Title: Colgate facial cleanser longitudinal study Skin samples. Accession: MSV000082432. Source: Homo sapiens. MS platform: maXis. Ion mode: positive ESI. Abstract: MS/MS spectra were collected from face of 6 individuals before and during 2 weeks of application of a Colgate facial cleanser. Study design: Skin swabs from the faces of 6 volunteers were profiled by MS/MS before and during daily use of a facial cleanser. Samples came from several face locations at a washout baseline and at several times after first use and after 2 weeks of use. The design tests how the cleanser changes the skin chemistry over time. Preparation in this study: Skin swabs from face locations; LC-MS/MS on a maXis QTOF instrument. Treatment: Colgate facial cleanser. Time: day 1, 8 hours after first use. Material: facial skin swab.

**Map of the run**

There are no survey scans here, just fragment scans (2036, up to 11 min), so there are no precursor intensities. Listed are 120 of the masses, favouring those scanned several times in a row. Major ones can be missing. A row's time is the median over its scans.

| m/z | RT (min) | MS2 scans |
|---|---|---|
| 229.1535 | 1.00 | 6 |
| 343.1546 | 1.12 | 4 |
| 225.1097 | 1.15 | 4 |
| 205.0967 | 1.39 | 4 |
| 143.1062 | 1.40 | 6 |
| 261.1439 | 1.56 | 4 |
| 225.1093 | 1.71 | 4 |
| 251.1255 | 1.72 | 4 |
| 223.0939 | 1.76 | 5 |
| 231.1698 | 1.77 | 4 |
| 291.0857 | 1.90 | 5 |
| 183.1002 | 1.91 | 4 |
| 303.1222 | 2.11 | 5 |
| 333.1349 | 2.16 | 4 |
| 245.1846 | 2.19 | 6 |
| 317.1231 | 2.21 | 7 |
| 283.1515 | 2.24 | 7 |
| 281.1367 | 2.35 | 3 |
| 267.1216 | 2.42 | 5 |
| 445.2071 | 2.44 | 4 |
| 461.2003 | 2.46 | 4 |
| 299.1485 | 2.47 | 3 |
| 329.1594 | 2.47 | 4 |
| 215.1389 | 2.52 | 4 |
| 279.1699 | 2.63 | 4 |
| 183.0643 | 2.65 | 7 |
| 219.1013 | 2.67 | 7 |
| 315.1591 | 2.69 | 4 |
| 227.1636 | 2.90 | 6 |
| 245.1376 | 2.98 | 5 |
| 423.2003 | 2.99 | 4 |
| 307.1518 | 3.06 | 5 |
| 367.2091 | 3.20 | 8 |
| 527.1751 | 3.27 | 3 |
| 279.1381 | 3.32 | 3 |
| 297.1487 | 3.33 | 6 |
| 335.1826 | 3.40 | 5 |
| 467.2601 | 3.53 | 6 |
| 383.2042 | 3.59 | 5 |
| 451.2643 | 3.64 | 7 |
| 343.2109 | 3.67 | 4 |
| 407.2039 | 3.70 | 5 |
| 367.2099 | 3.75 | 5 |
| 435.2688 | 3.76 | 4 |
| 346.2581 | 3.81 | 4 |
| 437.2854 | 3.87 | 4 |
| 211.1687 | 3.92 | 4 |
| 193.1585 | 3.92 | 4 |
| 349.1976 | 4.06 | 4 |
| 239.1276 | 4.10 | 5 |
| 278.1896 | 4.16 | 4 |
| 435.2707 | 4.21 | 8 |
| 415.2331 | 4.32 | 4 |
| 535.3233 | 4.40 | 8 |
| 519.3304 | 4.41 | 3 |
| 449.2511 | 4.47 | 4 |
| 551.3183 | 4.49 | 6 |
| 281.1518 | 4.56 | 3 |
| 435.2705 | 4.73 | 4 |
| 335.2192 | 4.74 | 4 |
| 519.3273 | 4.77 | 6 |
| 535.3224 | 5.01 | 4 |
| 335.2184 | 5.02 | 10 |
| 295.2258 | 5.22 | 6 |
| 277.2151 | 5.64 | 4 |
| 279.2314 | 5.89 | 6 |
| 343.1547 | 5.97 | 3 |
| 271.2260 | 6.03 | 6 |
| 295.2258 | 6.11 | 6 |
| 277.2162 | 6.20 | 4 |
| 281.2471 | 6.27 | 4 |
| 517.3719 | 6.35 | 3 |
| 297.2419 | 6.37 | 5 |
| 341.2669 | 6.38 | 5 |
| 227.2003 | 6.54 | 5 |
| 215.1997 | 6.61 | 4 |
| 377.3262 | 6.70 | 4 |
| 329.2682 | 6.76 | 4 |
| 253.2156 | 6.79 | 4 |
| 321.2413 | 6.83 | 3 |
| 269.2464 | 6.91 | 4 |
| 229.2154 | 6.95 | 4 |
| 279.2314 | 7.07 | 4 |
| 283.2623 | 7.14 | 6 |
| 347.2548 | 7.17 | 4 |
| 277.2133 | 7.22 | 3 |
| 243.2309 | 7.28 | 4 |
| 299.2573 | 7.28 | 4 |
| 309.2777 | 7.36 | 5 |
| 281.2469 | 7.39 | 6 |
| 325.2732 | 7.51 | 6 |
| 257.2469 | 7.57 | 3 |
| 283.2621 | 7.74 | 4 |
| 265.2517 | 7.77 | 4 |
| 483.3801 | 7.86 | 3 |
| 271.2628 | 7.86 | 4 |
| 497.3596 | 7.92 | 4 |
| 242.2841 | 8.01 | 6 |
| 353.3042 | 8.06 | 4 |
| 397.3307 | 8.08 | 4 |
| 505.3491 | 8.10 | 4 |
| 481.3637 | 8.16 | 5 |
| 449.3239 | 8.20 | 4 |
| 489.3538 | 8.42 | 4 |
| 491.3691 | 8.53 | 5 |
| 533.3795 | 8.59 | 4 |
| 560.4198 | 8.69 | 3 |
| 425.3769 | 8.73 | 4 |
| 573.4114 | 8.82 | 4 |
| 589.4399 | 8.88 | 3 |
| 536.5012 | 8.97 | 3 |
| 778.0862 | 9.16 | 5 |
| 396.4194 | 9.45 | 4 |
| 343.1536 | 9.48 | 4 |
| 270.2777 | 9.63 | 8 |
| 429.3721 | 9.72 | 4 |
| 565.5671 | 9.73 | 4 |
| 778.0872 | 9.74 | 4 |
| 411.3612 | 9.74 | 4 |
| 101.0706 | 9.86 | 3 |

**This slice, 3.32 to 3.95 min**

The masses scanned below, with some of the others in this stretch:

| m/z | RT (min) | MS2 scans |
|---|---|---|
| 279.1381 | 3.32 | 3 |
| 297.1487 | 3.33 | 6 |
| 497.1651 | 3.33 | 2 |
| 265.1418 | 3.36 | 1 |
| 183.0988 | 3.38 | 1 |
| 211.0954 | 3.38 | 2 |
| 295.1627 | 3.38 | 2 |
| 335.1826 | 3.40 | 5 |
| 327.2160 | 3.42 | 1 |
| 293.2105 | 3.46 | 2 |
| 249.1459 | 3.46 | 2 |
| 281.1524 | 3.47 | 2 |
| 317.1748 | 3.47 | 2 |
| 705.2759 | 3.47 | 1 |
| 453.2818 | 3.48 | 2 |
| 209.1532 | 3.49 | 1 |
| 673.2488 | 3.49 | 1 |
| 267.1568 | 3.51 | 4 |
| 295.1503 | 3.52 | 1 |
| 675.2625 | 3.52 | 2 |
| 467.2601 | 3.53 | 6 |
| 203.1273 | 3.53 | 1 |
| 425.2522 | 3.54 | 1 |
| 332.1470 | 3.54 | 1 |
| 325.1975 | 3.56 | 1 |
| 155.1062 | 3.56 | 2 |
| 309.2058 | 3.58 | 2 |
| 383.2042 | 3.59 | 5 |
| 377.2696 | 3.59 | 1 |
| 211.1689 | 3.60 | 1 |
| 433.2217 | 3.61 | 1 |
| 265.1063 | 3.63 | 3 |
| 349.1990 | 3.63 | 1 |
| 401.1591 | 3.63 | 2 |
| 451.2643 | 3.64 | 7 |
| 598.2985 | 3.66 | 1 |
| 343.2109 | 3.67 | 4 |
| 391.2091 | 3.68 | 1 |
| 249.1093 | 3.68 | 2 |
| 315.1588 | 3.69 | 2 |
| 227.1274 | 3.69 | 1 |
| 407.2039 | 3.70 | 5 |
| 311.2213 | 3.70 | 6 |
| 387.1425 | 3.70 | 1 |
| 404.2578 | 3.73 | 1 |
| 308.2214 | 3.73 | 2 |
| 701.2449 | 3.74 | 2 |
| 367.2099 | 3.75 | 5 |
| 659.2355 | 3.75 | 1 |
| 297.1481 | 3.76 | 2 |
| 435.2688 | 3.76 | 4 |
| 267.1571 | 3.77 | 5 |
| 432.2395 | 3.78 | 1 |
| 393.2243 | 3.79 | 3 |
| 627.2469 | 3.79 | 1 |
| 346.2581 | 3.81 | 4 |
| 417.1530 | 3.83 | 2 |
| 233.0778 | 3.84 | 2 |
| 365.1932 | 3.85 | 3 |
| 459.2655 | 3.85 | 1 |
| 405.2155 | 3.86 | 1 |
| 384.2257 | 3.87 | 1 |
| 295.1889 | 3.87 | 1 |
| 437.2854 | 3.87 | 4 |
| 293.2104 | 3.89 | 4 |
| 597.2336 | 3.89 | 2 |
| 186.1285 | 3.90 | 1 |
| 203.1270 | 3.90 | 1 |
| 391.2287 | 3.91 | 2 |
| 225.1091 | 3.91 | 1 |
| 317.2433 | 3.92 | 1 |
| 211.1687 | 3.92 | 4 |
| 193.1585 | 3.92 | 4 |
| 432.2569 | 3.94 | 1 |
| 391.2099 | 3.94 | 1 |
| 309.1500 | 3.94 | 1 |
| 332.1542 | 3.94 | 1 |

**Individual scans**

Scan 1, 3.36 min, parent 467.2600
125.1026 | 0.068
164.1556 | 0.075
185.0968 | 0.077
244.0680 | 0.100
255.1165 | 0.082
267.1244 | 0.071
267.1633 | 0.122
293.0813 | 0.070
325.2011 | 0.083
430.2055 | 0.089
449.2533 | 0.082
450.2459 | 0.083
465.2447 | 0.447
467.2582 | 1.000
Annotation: No annotation.

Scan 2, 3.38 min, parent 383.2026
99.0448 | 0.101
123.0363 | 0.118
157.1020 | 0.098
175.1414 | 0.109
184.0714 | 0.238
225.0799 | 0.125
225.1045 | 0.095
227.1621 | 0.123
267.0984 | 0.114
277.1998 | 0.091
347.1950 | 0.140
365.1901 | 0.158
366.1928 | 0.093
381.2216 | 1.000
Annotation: Neutral losses: H2O to 365.1901. Low-mass fragments fit 157.1020 C12H13+, 99.0448 C5H7O2+.

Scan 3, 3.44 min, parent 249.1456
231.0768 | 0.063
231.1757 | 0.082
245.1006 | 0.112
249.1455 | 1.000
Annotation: Ion formula C13H22NaO3+; adduct and structure open. A better scan would help confirm this.

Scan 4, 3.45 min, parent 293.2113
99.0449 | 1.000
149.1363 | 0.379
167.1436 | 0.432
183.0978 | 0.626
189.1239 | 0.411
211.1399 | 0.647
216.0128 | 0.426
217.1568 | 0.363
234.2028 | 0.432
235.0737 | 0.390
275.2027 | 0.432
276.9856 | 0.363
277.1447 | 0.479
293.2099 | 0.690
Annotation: Best ion formula, uncertain: C18H29O3+. Some main peaks are unassigned, so the spectrum may be mixed.

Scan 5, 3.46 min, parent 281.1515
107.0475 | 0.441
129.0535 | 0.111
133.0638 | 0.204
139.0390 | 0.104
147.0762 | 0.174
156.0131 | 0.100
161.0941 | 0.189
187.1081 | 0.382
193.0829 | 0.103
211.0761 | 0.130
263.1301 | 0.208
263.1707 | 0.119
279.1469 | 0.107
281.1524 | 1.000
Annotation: Best ion formula, uncertain: C19H21O2+. A better scan would help confirm this. Some main peaks are unassigned, so the spectrum may be mixed.

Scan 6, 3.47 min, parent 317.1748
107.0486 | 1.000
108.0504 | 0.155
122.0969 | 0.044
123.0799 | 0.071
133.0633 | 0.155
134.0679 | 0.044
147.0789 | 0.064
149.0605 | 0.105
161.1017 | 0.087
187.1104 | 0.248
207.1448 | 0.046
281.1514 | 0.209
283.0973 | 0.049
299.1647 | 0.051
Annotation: Likely formula C19H24O4 ([M+H]+, ion C19H25O4+).
Peaks:
- 107.0486 = C7H7O+
- 123.0799 = C8H11O+
- 133.0633 = C9H9O+
- 147.0789 = C10H11O+
- 149.0605 = C9H9O2+
- 187.1104 = C13H15O+
- 281.1514 = C19H21O2+
- 299.1647 = C19H23O3+

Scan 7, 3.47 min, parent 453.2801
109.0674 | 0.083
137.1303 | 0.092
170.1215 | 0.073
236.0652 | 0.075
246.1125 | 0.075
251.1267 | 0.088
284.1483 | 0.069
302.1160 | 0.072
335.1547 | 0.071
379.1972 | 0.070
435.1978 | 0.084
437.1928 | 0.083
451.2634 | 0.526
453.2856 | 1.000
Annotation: Best ion formula, uncertain: C25H41O7+. A better scan would help confirm this.

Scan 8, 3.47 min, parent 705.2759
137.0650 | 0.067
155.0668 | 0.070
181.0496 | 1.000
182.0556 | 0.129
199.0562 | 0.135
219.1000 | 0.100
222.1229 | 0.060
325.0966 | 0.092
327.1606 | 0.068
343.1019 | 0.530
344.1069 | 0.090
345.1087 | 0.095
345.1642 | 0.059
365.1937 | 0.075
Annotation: Likely formula C35H44O15 ([M+H]+, ion C35H45O15+). Likely class: Lignan glycosides.
Candidates for C35H44O15 [M+H]+, with the chance of each:
- COc1cc(CC(CO)C(CO)Cc2ccc(OC3OC(COC(=O)c4cc(OC)c(O)c(OC)c4)C(O)C(O)C3O)c(OC)c2)ccc1O (in silico) 0.16
- other 0.84
Peaks:
- 181.0496 = C9H9O4+
- 219.1000 = C13H15O3+
- 327.1606 = C20H23O4+
- 343.1019 = C15H19O9+
- 345.1642 = C27H21+
- 365.1937 = C20H29O6+

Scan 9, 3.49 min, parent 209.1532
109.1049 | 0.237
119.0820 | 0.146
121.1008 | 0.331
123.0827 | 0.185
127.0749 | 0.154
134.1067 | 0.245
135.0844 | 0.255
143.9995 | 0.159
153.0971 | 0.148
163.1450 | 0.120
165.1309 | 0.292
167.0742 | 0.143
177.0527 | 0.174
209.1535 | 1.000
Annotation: Likely formula C13H20O2 ([M+H]+, ion C13H21O2+).

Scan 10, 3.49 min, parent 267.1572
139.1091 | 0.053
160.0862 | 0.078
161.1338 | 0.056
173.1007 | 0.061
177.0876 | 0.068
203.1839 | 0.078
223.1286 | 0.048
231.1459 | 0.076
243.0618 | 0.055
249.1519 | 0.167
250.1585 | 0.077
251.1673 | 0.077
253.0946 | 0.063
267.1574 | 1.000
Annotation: Ion formula C15H23O4+; adduct and structure open. A better scan would help confirm this.

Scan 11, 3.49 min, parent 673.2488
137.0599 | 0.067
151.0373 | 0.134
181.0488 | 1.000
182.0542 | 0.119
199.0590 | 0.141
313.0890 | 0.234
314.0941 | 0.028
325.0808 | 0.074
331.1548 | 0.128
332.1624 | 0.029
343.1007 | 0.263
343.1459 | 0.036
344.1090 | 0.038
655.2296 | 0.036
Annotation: Likely formula C34H40O14 ([M+H]+, ion C34H41O14+).
Peaks:
- 137.0599 = C8H9O2+
- 181.0488 = C9H9O4+
- 199.0590 = C9H11O5+
- 313.0890 = C14H17O8+
- 331.1548 = C19H23O5+
- 343.1007 = C15H19O9+

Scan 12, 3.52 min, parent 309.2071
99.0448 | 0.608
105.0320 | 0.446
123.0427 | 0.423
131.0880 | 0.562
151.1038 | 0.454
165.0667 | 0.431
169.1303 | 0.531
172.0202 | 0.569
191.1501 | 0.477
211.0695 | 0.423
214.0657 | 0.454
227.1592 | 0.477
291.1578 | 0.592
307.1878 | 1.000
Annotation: Best ion formula, uncertain: C18H29O4+. A better scan would help confirm this.

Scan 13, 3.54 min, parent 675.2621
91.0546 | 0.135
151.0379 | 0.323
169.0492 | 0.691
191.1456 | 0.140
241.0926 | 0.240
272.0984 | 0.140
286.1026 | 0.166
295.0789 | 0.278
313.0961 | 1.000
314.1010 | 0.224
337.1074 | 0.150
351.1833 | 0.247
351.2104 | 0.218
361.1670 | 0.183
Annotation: Best ion formula, uncertain: C34H43O14+.
Peaks:
- 91.0546 = C7H7+
- 151.0379 = C8H7O3+
- 169.0492 = C8H9O4+
- 241.0926 = C8H17O8+
- 295.0789 = C14H15O7+
- 337.1074 = C20H17O5+
- 351.2104 = C27H27+
- 361.1670 = C13H29O11+

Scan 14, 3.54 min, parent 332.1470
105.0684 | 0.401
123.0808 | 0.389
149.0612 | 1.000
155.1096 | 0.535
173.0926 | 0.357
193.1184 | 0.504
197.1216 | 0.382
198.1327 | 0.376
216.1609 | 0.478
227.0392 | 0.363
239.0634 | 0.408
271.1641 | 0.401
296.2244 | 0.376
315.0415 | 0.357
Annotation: Best ion formula, uncertain: C18H22NO5+. A better scan would help confirm this.

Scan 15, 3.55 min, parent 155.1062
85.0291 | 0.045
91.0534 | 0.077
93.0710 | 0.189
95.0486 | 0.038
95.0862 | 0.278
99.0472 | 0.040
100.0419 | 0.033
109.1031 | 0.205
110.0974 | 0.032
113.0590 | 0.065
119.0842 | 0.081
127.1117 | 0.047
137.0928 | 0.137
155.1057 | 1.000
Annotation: Likely formula C9H14O2 ([M+H]+, ion C9H15O2+).
Candidates for C9H14O2 [M+H]+, with the chance of each:
- 5-pent-1-enyloxolan-2-one, CCCC=CC1CCC(=O)O1 0.13
- 5-(3-methylbut-1-enyl)oxolan-2-one, CC(C)C=CC1CCC(=O)O1 0.04
- other 0.83
Peaks:
- 85.0291 = C4H5O2+
- 91.0534 = C7H7+
- 93.0710 = C7H9+
- 95.0486 = C6H7O+
- 95.0862 = C7H11+
- 113.0590 = C6H9O2+
- 119.0842 = C9H11+
- 127.1117 = C8H15O+
- 155.1057 = precursor

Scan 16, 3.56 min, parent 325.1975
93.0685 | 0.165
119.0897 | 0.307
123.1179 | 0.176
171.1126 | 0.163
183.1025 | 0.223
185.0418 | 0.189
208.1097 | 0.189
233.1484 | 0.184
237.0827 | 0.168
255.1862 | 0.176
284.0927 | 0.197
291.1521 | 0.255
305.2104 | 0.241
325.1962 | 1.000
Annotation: Best ion formula, uncertain: C16H30NaO5+.

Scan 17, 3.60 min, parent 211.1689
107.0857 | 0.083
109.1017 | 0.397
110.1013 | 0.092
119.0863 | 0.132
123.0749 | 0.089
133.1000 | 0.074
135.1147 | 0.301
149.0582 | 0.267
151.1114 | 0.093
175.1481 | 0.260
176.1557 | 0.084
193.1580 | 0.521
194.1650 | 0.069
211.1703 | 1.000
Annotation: Likely formula C13H22O2 ([M+H]+, ion C13H23O2+).
Peaks:
- 107.0857 = C8H11+
- 109.1017 = C8H13+
- 133.1000 = C10H13+
- 151.1114 = C10H15O+
- 175.1481 = C13H19+
- 193.1580 = C13H21O+
- 211.1703 = precursor

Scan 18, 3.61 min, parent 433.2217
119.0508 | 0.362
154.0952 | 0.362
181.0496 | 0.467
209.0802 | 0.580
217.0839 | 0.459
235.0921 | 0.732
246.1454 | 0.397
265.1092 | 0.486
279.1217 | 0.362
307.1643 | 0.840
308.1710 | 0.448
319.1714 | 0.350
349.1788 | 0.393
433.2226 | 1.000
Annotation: Best ion formula, uncertain: C24H33O7+. This spectrum alone may not be enough to confirm it. Some main peaks are unassigned, so the spectrum may be mixed.

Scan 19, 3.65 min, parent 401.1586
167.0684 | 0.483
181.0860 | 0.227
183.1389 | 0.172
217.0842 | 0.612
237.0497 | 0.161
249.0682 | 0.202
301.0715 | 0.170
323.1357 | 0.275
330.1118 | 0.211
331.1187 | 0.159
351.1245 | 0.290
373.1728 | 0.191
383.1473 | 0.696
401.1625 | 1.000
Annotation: Ion formula C22H25O7+; adduct and structure open. Some main peaks are unassigned, so the spectrum may be mixed.

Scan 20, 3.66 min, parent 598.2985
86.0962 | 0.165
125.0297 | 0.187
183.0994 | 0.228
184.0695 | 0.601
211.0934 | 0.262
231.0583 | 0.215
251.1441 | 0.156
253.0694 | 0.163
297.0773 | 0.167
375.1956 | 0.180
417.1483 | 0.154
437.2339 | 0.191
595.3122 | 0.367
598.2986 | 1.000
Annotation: Low-mass fragments fit 86.0962 C5H12N+.

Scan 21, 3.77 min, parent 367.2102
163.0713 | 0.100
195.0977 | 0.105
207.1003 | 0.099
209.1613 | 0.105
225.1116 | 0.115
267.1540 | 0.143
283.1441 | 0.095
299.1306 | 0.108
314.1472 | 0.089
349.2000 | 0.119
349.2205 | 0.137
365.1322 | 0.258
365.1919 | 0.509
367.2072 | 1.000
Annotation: Best ion formula, uncertain: C18H32NaO6+. A better scan would help confirm this.

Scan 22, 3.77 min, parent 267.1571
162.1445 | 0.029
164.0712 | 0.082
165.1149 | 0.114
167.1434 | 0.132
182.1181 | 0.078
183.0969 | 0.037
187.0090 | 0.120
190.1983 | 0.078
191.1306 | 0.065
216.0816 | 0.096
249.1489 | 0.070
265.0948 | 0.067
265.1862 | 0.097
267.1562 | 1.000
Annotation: Ion formula C15H23O4+; adduct and structure open. A better scan would help confirm this.

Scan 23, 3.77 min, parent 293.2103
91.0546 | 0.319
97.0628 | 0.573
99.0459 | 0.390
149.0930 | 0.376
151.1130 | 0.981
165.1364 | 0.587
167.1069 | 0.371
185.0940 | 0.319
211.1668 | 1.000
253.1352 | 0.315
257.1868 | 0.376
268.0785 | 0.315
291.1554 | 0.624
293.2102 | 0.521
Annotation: Best ion formula, uncertain: C18H29O3+. Some main peaks are unassigned, so the spectrum may be mixed.

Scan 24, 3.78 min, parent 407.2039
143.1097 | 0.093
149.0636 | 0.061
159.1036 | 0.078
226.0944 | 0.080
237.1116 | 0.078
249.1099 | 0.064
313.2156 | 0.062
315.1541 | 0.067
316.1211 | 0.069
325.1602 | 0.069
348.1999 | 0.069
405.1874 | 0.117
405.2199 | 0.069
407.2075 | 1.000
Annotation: Best ion formula, uncertain: C22H31O7+. A better scan would help confirm this.

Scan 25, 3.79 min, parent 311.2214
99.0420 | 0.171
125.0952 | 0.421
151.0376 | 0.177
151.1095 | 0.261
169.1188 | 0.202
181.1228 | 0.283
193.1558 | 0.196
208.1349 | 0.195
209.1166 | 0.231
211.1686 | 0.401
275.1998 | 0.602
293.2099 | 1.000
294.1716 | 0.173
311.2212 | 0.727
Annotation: Likely formula C18H30O4 ([M+H]+, ion C18H31O4+).
Peaks:
- 125.0952 = C8H13O+
- 151.0376 = C8H7O3+
- 181.1228 = C11H17O2+
- 209.1166 = C12H17O3+
- 211.1686 = C13H23O2+
- 275.1998 = C18H27O2+
- 293.2099 = C18H29O3+
- 311.2212 = precursor

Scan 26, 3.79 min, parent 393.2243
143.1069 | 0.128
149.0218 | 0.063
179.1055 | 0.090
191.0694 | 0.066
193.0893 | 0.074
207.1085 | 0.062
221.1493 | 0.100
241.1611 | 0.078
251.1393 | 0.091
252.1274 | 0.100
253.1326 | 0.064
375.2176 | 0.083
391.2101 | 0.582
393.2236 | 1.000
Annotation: Best ion formula, uncertain: C20H34NaO6+. A better scan would help confirm this.

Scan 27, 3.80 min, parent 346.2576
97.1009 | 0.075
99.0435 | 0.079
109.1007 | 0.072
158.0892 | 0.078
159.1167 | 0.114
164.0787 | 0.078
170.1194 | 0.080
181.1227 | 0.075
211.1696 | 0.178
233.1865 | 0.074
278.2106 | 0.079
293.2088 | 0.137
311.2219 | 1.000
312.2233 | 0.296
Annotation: Best ion formula, uncertain: C18H36NO5+.
Peaks:
- 97.1009 = C7H13+
- 99.0435 = C5H7O2+
- 109.1007 = C8H13+
- 159.1167 = C12H15+
- 181.1227 = C11H17O2+
- 211.1696 = C13H23O2+
- 278.2106 = C17H28NO2+
- 293.2088 = C18H29O3+
- 311.2219 = C18H31O4+

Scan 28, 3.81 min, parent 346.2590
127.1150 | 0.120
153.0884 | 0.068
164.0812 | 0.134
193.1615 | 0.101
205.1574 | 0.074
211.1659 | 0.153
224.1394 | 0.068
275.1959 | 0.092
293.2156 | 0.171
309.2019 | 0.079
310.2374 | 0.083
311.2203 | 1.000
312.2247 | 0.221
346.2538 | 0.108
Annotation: Best ion formula, uncertain: C18H36NO5+.
Peaks:
- 310.2374 = C18H32NO3+
- 311.2203 = C18H31O4+

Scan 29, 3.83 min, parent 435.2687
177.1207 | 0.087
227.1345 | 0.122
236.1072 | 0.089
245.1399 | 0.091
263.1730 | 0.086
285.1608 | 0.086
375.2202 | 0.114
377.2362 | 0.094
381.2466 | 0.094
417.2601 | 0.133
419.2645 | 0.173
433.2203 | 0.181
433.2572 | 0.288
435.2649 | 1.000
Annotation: Neutral losses: H2O to 417.2601.

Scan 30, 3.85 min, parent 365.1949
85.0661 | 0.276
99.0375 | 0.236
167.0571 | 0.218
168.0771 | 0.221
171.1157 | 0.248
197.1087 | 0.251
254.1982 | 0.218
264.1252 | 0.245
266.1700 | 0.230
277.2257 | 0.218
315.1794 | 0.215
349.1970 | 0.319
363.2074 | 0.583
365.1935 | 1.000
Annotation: Best ion formula, uncertain: C20H29O6+. A better scan would help confirm this. Some main peaks are unassigned, so the spectrum may be mixed.

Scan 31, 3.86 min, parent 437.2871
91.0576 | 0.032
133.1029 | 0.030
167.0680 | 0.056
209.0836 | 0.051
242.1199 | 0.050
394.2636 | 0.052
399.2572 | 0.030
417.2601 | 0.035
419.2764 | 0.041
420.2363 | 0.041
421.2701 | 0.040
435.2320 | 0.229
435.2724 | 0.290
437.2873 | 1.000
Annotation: Neutral losses: H2O to 419.2764.

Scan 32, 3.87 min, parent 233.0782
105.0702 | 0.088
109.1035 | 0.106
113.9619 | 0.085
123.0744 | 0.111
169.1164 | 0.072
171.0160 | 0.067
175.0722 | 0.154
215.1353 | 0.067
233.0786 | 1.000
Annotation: Best ion formula, uncertain: C11H14NaO4+.

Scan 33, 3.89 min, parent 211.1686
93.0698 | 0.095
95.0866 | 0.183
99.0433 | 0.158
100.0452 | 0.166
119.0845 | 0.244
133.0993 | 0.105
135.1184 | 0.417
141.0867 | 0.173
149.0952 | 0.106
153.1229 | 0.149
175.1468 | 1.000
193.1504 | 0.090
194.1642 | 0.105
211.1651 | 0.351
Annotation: Best ion formula, uncertain: C13H23O2+.
Candidates for C13H22O2 [M+H]+, with the chance of each:
- CCCC1(C)CCC2C(C1)OC(=O)C2C 0.12
- Octahydro-2,5,5,8a-tetramethyl-7H-1-benzopyran-7-one, CC1CCC2C(C)(C)CC(=O)CC2(C)O1 0.08
- 6-tert-butyl-3,4,4a,5,6,7,8,8a-octahydrochromen-2-one, CC(C)(C)C1CCC2OC(=O)CCC2C1 0.06
- 3,3-di(propan-2-yl)-6-oxabicyclo[3.2.1]octan-7-one, CC(C)C1(C(C)C)CC2CC(C1)C(=O)O2 0.04
- other 0.70
Peaks:
- 93.0698 = C7H9+
- 95.0866 = C7H11+
- 99.0433 = C5H7O2+
- 149.0952 = C10H13O+
- 175.1468 = C13H19+

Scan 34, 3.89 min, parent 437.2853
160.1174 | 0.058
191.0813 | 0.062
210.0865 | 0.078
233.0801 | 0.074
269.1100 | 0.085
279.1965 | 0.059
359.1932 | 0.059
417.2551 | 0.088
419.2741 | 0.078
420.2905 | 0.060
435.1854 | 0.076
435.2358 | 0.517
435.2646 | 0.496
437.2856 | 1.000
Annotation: Neutral losses: H2O to 419.2741.

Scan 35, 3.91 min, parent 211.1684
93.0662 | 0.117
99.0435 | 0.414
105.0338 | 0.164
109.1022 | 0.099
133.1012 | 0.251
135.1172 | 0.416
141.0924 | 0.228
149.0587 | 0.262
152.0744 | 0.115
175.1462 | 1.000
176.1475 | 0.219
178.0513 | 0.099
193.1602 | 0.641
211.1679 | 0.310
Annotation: Ion formula C13H23O2+; adduct and structure open. A better scan would help confirm this.

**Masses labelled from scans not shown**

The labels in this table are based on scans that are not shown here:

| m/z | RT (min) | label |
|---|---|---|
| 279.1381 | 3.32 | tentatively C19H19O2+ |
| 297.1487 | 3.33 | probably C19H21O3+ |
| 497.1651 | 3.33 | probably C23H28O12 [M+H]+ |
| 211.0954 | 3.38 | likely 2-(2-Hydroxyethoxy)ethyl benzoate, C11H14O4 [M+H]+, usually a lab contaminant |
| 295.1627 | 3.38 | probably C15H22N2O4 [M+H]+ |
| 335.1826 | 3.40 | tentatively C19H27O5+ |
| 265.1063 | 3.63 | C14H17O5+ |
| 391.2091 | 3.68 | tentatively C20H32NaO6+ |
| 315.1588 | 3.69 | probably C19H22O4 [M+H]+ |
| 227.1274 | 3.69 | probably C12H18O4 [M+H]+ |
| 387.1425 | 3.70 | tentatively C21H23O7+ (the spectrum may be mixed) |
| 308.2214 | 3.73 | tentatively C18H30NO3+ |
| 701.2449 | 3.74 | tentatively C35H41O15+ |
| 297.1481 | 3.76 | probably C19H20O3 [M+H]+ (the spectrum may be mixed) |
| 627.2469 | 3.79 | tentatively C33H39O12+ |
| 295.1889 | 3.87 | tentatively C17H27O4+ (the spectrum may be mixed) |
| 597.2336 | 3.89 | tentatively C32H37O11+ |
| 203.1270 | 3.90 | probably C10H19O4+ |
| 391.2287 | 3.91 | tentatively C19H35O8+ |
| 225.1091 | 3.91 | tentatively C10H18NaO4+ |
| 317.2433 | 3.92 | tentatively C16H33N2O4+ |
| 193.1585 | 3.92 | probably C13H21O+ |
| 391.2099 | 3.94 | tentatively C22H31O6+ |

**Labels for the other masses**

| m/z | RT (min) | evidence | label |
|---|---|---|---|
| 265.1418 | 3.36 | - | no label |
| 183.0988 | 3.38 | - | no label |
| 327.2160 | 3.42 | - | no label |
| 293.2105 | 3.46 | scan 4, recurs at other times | tentatively C18H29O3+ (the spectrum may be mixed) (perhaps background, or a peak's tail) |
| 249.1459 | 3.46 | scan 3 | probably C13H22NaO3+ |
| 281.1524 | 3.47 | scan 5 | tentatively C19H21O2+ (the spectrum may be mixed) |
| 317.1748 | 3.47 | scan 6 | probably C19H24O4 [M+H]+ |
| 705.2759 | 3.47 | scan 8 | probably C35H44O15 [M+H]+ |
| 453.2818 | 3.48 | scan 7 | tentatively C25H41O7+ |
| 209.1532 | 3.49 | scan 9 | probably C13H20O2 [M+H]+ |
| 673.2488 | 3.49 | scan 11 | probably C34H40O14 [M+H]+ |
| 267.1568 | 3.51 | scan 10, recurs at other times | probably C15H23O4+ (perhaps background, or a peak's tail) |
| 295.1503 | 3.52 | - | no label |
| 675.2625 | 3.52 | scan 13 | tentatively C34H43O14+ |
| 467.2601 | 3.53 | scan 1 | no label |
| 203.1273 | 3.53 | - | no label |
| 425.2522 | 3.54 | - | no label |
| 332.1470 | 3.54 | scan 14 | tentatively C18H22NO5+ |
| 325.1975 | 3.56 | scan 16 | tentatively C16H30NaO5+ |
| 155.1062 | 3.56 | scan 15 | probably C9H14O2 [M+H]+ |
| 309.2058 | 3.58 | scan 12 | tentatively C18H29O4+ |
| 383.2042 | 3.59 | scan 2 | no label |
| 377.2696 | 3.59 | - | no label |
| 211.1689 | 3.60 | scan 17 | probably C13H22O2 [M+H]+ |
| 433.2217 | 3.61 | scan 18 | tentatively C24H33O7+ (the spectrum may be mixed) |
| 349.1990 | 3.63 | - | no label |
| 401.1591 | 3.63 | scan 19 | probably C22H25O7+ (the spectrum may be mixed) |
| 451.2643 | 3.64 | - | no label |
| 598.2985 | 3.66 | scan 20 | no label |
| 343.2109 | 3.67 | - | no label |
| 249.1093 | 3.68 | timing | probably [M+Na]+ of the molecule that gives 227.1274 (C12H18O4) |
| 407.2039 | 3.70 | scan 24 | tentatively C22H31O7+ |
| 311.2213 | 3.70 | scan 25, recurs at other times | probably C18H30O4 [M+H]+ (perhaps background, or a peak's tail) |
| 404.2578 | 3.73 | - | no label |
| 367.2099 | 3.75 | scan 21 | tentatively C18H32NaO6+ |
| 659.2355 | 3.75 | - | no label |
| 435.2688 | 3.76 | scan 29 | no label |
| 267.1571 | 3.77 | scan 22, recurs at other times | probably C15H23O4+ (perhaps background, or a peak's tail) |
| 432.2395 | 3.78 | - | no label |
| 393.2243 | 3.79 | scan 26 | tentatively C20H34NaO6+ |
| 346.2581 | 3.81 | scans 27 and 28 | tentatively C18H36NO5+ |
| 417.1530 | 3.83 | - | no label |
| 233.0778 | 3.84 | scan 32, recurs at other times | tentatively C11H14NaO4+ (perhaps background, or a peak's tail) |
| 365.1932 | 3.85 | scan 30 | tentatively C20H29O6+ (the spectrum may be mixed) |
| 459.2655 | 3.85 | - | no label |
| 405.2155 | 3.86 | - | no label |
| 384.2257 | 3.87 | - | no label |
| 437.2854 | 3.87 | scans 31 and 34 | no label |
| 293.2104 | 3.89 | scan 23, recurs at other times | tentatively C18H29O3+ (the spectrum may be mixed) (perhaps background, or a peak's tail) |
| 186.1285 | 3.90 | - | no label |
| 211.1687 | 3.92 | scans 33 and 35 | tentatively C13H23O2+ |
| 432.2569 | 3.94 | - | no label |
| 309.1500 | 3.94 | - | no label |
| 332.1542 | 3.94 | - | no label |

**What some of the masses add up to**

- At 3.69 min, 2 masses probably come from one molecule, C12H18O4: 227.1274 [M+H]+ and 249.1093 [M+Na]+.